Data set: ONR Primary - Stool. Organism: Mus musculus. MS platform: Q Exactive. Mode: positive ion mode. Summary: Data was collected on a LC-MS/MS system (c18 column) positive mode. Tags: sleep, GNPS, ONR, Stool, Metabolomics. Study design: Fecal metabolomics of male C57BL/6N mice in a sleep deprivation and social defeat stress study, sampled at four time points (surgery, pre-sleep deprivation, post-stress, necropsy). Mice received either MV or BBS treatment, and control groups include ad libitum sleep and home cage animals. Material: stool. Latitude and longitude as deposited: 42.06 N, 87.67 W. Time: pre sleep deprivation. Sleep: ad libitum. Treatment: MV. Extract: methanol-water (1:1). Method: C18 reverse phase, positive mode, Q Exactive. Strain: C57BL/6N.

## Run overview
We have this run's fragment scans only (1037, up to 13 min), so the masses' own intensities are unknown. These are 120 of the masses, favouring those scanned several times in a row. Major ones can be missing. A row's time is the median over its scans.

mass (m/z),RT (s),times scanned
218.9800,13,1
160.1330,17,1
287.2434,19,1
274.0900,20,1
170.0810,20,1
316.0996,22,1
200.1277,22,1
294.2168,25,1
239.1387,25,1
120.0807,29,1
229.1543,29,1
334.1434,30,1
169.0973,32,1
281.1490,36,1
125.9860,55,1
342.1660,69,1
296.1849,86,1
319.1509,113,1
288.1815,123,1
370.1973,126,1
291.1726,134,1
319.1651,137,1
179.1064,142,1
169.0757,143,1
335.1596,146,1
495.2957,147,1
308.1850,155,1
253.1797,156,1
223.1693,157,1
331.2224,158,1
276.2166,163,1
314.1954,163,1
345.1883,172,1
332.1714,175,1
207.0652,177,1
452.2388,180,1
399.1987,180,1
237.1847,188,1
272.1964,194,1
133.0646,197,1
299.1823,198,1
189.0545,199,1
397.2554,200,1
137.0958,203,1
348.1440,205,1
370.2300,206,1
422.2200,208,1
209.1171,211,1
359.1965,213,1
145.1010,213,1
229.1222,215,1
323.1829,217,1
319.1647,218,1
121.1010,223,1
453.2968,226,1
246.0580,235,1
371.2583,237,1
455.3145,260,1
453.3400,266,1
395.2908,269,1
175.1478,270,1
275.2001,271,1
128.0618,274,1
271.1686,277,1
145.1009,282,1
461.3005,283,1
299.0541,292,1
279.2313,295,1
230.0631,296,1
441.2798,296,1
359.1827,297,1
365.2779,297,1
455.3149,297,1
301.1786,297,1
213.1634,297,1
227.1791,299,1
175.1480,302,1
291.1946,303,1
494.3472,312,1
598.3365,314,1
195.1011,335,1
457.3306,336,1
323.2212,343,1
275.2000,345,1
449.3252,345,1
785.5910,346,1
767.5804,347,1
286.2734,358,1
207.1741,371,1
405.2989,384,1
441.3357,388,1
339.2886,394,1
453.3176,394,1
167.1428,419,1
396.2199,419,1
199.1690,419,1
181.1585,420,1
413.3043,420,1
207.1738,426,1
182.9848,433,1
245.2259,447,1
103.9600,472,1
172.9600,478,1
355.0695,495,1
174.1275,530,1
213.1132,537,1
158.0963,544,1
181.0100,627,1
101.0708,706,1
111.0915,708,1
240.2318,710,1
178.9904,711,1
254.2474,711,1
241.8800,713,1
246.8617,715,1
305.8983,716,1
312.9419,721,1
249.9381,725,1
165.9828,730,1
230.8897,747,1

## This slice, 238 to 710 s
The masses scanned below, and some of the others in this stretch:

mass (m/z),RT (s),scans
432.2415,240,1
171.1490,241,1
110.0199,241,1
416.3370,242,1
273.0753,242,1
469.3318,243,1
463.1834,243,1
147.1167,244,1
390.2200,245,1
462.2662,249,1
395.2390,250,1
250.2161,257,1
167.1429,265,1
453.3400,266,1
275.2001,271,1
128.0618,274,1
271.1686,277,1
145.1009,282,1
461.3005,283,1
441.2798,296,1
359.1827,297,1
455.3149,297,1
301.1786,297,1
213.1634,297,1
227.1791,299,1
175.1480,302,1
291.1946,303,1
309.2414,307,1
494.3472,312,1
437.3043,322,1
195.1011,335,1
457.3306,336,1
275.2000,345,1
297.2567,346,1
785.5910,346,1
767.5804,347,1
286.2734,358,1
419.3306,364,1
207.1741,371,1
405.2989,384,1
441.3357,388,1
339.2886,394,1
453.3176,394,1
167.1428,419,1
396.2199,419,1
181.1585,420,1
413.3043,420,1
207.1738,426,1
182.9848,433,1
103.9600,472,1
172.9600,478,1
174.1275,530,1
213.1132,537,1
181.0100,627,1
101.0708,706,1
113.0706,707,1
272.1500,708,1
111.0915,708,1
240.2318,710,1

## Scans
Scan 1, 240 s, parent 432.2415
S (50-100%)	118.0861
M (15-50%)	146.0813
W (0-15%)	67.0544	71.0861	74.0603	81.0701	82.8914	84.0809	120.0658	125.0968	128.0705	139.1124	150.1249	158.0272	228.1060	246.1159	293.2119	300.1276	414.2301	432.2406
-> Ranked ion formulas (unconfirmed): C21H38NO6S+, score 0.57. Top candidate: [M+H]+ of C21H37NO6S. Assuming C21H38NO6S+: fragment formulas: 414.2301 C21H36NO5S+, 293.2119 C18H29O3+, 228.1060 C11H18NO2S+, 158.0272 C6H8NO2S+, 146.0813 C6H12NO3+, 120.0658 C4H10NO3+, 118.0861 C5H12NO2+. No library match.

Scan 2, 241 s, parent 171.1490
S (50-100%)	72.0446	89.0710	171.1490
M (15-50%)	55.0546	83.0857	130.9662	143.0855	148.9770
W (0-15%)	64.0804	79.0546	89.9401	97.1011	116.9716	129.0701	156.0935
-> Ion C9H19N2O+, likely [M+H]+ of C9H18N2O; structure open.
Fragment ions: m/z 55.0546 C4H7+; m/z 72.0446 C3H6NO+; m/z 79.0546 C6H7+; m/z 83.0857 C6H11+; m/z 89.0710 C3H9N2O+; m/z 97.1011 C7H13+; m/z 171.1490 precursor
Chance of each structure for C9H18N2O [M+H]+: 3-Cyclohexyl-1,1-dimethylurea, CN(C)C(=O)NC1CCCCC1 0.20; other 0.80

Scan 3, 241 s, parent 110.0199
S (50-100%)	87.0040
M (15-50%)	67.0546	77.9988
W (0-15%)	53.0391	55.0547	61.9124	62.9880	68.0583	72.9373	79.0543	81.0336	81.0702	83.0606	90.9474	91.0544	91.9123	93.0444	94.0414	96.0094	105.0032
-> Formula: undetermined. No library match.

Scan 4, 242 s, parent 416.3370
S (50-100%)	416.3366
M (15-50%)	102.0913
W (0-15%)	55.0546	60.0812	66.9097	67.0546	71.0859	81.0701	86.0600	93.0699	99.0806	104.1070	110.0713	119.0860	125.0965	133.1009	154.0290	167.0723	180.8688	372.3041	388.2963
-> Best ion formula, uncertain: C23H46NO5+.
Fragment ions: m/z 55.0546 C4H7+; m/z 60.0812 C3H10N+; m/z 67.0546 C5H7+; m/z 71.0859 C5H11+; m/z 81.0701 C6H9+; m/z 86.0600 C4H8NO+; m/z 93.0699 C7H9+; m/z 99.0806 C6H11O+; m/z 102.0913 C5H12NO+; m/z 104.1070 C5H14NO+; m/z 119.0860 C9H11+; m/z 125.0965 C8H13O+; m/z 133.1009 C10H13+; m/z 416.3366 precursor

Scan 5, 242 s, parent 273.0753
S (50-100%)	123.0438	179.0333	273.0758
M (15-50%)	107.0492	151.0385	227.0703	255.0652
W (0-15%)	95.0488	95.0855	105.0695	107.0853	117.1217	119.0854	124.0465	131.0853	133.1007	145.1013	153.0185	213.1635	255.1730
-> Ion C15H13O5+, likely [M+H]+ of C15H12O5; structure open.
Fragment ions: m/z 95.0488 C6H7O+; m/z 105.0695 C8H9+; m/z 107.0492 C7H7O+; m/z 123.0438 C7H7O2+; m/z 151.0385 C8H7O3+; m/z 153.0185 C7H5O4+; m/z 179.0333 C9H7O4+; m/z 227.0703 C14H11O3+; m/z 255.0652 C15H11O4+; m/z 273.0758 precursor
Chance of each structure for C15H12O5 [M+H]+: BIDD:ER0071, O=C1c2c(O)cc(O)cc2OCC1c1ccc(O)cc1 0.52; 6-Hydroxydihydrodaidzein, O=C1c2cc(O)c(O)cc2OCC1c1ccc(O)cc1 0.18; 8-Hydroxydihydrodaidzein, O=C1c2ccc(O)c(O)c2OCC1c1ccc(O)cc1 0.05; 7,8-dihydroxy-3-(4-hydroxyphenyl)-3,4-dihydrochromen-2-one, O=C1Oc2c(ccc(O)c2O)CC1c1ccc(O)cc1 0.04; other 0.21

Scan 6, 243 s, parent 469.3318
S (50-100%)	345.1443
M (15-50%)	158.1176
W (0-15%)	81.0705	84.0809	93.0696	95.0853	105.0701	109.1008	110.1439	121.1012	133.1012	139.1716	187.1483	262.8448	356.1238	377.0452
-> Best ion formula, uncertain: C30H45O4+. This scan alone may not settle the call. Some main peaks are unassigned, so the spectrum may be mixed.

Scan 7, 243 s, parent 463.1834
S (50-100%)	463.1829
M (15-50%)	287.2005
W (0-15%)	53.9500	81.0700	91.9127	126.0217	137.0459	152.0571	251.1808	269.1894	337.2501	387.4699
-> The ion is C24H28N2NaO6+. This ion alone may not settle the call.

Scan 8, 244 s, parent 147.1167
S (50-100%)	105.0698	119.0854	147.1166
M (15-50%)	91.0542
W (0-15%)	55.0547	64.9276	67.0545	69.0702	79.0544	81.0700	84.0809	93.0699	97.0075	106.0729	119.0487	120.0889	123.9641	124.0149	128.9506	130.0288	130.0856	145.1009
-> Neutral losses: C2H4 to 119.0854, C3H6 to 105.0698, C4H8 to 91.0542, C5H8 to 79.0544. Fragments with one fitting formula: 119.0854 C9H11+, 105.0698 C8H9+, 91.0542 C7H7+, 81.0700 C6H9+, 79.0544 C6H7+, 69.0702 C5H9+, 67.0545 C5H7+. Commonly read as 91.0542 (benzyl or tropylium), though other structures fit. Formula: undetermined. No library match.

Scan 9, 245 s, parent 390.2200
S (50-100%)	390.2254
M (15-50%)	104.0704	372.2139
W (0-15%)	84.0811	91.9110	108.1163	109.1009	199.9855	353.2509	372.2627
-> Fragments with one fitting formula: 109.1009 C8H13+, 104.0704 C4H10NO2+, 84.0811 C5H10N+. Commonly read as 84.0811 (lysine or pipecolate immonium), though other structures fit. Formula: undetermined. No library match.

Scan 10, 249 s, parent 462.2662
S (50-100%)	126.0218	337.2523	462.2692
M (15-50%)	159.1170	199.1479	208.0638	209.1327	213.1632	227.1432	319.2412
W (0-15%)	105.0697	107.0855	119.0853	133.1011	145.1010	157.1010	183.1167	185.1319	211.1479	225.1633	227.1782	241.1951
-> Best ion formula, uncertain: C26H40NO4S+.
Fragment ions: m/z 105.0697 C8H9+; m/z 107.0855 C8H11+; m/z 119.0853 C9H11+; m/z 126.0218 C2H8NO3S+; m/z 133.1011 C10H13+; m/z 145.1010 C11H13+; m/z 157.1010 C12H13+; m/z 159.1170 C12H15+; m/z 183.1167 C14H15+; m/z 185.1319 C14H17+; m/z 199.1479 C15H19+; m/z 208.0638 C7H14NO4S+; m/z 209.1327 C16H17+; m/z 211.1479 C16H19+; m/z 213.1632 C16H21+; m/z 225.1633 C17H21+; m/z 227.1432 C16H19O+; m/z 241.1951 C18H25+; m/z 319.2412 C24H31+; m/z 337.2523 C24H33O+; m/z 462.2692 precursor

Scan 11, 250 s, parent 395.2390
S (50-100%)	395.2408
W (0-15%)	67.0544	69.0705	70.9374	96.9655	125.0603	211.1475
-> Ion C20H36NaO6+, likely [M+Na]+ of C20H36O6; structure open. This scan alone may not settle the call.
Fragment ions: m/z 67.0544 C5H7+; m/z 69.0705 C5H9+; m/z 125.0603 C7H9O2+; m/z 211.1475 C16H19+; m/z 395.2408 precursor

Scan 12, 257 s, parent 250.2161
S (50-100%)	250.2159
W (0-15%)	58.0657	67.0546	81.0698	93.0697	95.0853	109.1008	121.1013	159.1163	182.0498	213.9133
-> The ion is C16H28NO+.
Fragment ions: m/z 58.0657 C3H8N+; m/z 67.0546 C5H7+; m/z 81.0698 C6H9+; m/z 93.0697 C7H9+; m/z 95.0853 C7H11+; m/z 109.1008 C8H13+; m/z 121.1013 C9H13+; m/z 250.2159 precursor
Chance of each structure for C16H27NO [M+H]+: 1-formamido-abeo-pupukeanane, CC(C)C1CC2(C)C3CCC(C)(NC=O)C2CC13 0.16; C=C(C)C1CCC2(C)CCCC(C)(NC=O)C2C1 0.07; CC1CCC2C1C1C(CCC2(C)NC=O)C1(C)C 0.06; CC1=CC2C(C(C)C)CCC(C)(NC=O)C2CC1 0.05; Axamide 1, C=C1CCCC2(C)CCC(C(NC=O)C(C)C)C12 0.03; other 0.63

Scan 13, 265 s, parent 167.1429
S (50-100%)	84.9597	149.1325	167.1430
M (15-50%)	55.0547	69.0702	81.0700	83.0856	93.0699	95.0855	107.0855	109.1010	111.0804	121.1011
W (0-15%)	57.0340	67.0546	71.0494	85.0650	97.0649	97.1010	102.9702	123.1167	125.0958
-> The ion is C11H19O+.
Fragment ions: m/z 55.0547 C4H7+; m/z 57.0340 C3H5O+; m/z 67.0546 C5H7+; m/z 69.0702 C5H9+; m/z 71.0494 C4H7O+; m/z 81.0700 C6H9+; m/z 83.0856 C6H11+; m/z 85.0650 C5H9O+; m/z 93.0699 C7H9+; m/z 95.0855 C7H11+; m/z 97.0649 C6H9O+; m/z 97.1010 C7H13+; m/z 107.0855 C8H11+; m/z 109.1010 C8H13+; m/z 111.0804 C7H11O+; m/z 121.1011 C9H13+; m/z 123.1167 C9H15+; m/z 125.0958 C8H13O+; m/z 149.1325 C11H17+; m/z 167.1430 precursor

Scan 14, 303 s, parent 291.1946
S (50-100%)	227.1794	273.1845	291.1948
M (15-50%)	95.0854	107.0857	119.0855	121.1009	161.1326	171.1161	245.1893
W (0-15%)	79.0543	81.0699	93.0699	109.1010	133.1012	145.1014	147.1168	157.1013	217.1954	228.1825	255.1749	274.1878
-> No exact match. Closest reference: Haageanolide, C=C1C(=O)OC2C=C(C)CCC=C(C)C(O)CC12 ([M+H]+ 249.1485), shifted by +42.0470 (+C3H6). Ion C18H27O3+, neutral C18H26O3. The formula is firmer than the structure.
Fragment ions: m/z 81.0699 C6H9+; m/z 93.0699 C7H9+; m/z 95.0854 C7H11+; m/z 107.0857 C8H11+; m/z 119.0855 C9H11+; m/z 121.1009 C9H13+; m/z 133.1012 C10H13+; m/z 145.1014 C11H13+; m/z 147.1168 C11H15+; m/z 157.1013 C12H13+; m/z 161.1326 C12H17+; m/z 217.1954 C16H25+; m/z 227.1794 C17H23+; m/z 245.1893 C17H25O+; m/z 255.1749 C18H23O+; m/z 273.1845 C18H25O2+; m/z 291.1948 precursor

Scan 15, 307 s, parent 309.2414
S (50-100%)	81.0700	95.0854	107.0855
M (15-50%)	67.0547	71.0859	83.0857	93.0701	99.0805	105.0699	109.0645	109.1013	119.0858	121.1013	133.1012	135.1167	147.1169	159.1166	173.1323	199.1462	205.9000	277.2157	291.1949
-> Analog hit: FA 18:2;O | [M+H-H2O]+ | delta +30.0106 | +CH2O. That gives C19H33O3+. The formula is firmer than the structure.
Fragment ions: m/z 67.0547 C5H7+; m/z 71.0859 C5H11+; m/z 81.0700 C6H9+; m/z 83.0857 C6H11+; m/z 93.0701 C7H9+; m/z 95.0854 C7H11+; m/z 99.0805 C6H11O+; m/z 105.0699 C8H9+; m/z 107.0855 C8H11+; m/z 109.0645 C7H9O+; m/z 109.1013 C8H13+; m/z 119.0858 C9H11+; m/z 121.1013 C9H13+; m/z 133.1012 C10H13+; m/z 135.1167 C10H15+; m/z 147.1169 C11H15+; m/z 159.1166 C12H15+

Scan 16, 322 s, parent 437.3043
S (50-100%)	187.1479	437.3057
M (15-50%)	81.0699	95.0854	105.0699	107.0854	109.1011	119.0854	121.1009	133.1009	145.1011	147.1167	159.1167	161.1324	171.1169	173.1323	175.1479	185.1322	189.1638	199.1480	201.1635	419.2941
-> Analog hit: a known compound | C=C(C)C1CCC2(C(=O)O)CCC3(C)C(CCC4C5(C)CCC(=O)C(C)(C)C5C(O)CC43C)C12 | [M+H-H2O]+ | delta -16.0313 | -CH4. Ion formula C29H41O3+. The formula is firmer than the structure.
Fragment ions: m/z 81.0699 C6H9+; m/z 105.0699 C8H9+; m/z 107.0854 C8H11+; m/z 109.1011 C8H13+; m/z 119.0854 C9H11+; m/z 121.1009 C9H13+; m/z 133.1009 C10H13+; m/z 145.1011 C11H13+; m/z 147.1167 C11H15+; m/z 159.1167 C12H15+; m/z 161.1324 C12H17+; m/z 171.1169 C13H15+; m/z 173.1323 C13H17+; m/z 175.1479 C13H19+; m/z 185.1322 C14H17+; m/z 187.1479 C14H19+; m/z 189.1638 C14H21+; m/z 199.1480 C15H19+; m/z 201.1635 C15H21+; m/z 437.3057 precursor

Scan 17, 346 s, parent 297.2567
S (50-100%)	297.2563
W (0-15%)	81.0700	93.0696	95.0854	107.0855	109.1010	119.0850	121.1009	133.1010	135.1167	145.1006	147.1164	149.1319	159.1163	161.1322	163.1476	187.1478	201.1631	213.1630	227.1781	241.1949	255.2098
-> The ion is C22H33+.
Fragment ions: m/z 81.0700 C6H9+; m/z 93.0696 C7H9+; m/z 95.0854 C7H11+; m/z 107.0855 C8H11+; m/z 109.1010 C8H13+; m/z 119.0850 C9H11+; m/z 121.1009 C9H13+; m/z 133.1010 C10H13+; m/z 135.1167 C10H15+; m/z 145.1006 C11H13+; m/z 147.1164 C11H15+; m/z 149.1319 C11H17+; m/z 159.1163 C12H15+; m/z 161.1322 C12H17+; m/z 163.1476 C12H19+; m/z 187.1478 C14H19+; m/z 201.1631 C15H21+; m/z 213.1630 C16H21+; m/z 241.1949 C18H25+; m/z 255.2098 C19H27+; m/z 297.2563 precursor

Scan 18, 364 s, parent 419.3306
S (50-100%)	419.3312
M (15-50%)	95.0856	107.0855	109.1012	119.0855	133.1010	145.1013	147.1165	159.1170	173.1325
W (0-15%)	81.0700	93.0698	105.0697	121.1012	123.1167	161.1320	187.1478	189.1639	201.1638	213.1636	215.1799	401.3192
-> Best ion formula, uncertain: C30H43O+.
Fragment ions: m/z 81.0700 C6H9+; m/z 93.0698 C7H9+; m/z 95.0856 C7H11+; m/z 105.0697 C8H9+; m/z 107.0855 C8H11+; m/z 109.1012 C8H13+; m/z 119.0855 C9H11+; m/z 121.1012 C9H13+; m/z 123.1167 C9H15+; m/z 133.1010 C10H13+; m/z 145.1013 C11H13+; m/z 147.1165 C11H15+; m/z 159.1170 C12H15+; m/z 161.1320 C12H17+; m/z 173.1325 C13H17+; m/z 187.1478 C14H19+; m/z 189.1639 C14H21+; m/z 201.1638 C15H21+; m/z 213.1636 C16H21+; m/z 215.1799 C16H23+; m/z 401.3192 C30H41+; m/z 419.3312 precursor

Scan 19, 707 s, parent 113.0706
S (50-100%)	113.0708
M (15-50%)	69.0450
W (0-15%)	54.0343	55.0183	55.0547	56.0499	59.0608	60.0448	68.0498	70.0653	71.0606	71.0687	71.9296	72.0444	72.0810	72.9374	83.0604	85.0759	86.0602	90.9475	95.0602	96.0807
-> Ion C5H9N2O+, likely [M+H]+ of C5H8N2O; structure open.
Fragment ions: m/z 55.0183 C3H3O+; m/z 55.0547 C4H7+; m/z 59.0608 C2H7N2+; m/z 60.0448 C2H6NO+; m/z 68.0498 C4H6N+; m/z 69.0450 C3H5N2+; m/z 70.0653 C4H8N+; m/z 71.0606 C3H7N2+; m/z 83.0604 C4H7N2+; m/z 95.0602 C5H7N2+; m/z 113.0708 precursor
Chance of each structure for C5H8N2O [M+H]+: OCCn1ccnc1 0.18; other 0.82

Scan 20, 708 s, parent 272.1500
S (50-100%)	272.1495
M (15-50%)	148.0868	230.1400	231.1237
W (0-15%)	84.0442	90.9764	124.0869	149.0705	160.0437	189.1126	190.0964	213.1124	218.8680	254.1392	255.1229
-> The ion is C14H18N5O+. This ion alone may not settle the call.
Fragment ions: m/z 84.0442 C4H6NO+; m/z 124.0869 C6H10N3+; m/z 148.0868 C8H10N3+; m/z 149.0705 C8H9N2O+; m/z 189.1126 C10H13N4+; m/z 190.0964 C10H12N3O+; m/z 213.1124 C12H13N4+; m/z 230.1400 C12H16N5+; m/z 231.1237 C12H15N4O+; m/z 254.1392 C14H16N5+; m/z 255.1229 C14H15N4O+; m/z 272.1495 precursor

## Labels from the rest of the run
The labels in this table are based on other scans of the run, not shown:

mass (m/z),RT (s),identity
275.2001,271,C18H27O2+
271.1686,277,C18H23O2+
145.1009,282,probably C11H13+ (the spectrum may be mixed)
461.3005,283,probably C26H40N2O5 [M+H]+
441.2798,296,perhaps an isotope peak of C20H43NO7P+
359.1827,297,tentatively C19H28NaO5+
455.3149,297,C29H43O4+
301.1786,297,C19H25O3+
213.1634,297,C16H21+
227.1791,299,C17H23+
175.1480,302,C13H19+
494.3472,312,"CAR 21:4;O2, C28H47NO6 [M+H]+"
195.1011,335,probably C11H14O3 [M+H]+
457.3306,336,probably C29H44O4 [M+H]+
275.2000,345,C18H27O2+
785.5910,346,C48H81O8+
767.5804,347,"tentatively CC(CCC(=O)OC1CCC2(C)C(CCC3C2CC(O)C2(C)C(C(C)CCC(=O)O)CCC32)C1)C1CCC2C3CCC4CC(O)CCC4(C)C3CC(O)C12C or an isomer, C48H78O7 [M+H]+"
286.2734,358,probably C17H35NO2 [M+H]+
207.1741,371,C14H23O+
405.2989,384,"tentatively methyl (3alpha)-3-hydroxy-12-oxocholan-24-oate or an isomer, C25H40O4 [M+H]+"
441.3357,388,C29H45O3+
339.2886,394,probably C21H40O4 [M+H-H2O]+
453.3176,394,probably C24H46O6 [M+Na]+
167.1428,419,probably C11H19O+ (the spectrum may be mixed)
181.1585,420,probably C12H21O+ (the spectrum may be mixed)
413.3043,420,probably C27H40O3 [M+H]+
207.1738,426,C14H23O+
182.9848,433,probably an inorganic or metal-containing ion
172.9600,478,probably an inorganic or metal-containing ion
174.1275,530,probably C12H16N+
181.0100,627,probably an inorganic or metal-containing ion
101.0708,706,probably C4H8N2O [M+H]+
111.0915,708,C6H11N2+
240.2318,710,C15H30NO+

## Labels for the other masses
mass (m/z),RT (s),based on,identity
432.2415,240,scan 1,unknown
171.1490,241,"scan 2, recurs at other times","probably C9H18N2O [M+H]+ (perhaps background, or a peak's tail)"
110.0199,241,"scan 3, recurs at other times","unknown (perhaps background, or a peak's tail)"
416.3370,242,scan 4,tentatively C23H46NO5+
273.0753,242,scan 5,probably C15H12O5 [M+H]+
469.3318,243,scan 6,tentatively C30H45O4+ (the spectrum may be mixed)
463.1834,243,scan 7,probably C24H28N2NaO6+
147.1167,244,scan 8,unknown
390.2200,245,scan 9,unknown
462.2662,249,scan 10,tentatively C26H40NO4S+
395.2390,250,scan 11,probably C20H36O6 [M+Na]+
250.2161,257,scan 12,C16H28NO+
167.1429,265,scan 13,C11H19O+
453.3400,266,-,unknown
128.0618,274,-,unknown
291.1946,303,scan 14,probably C18H26O3 [M+H]+
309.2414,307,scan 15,C19H33O3+
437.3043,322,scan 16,C29H41O3+
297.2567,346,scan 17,C22H33+
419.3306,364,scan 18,tentatively C30H43O+
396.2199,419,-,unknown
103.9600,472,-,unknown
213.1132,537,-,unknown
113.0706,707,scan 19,probably C5H8N2O [M+H]+
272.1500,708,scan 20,probably C14H18N5O+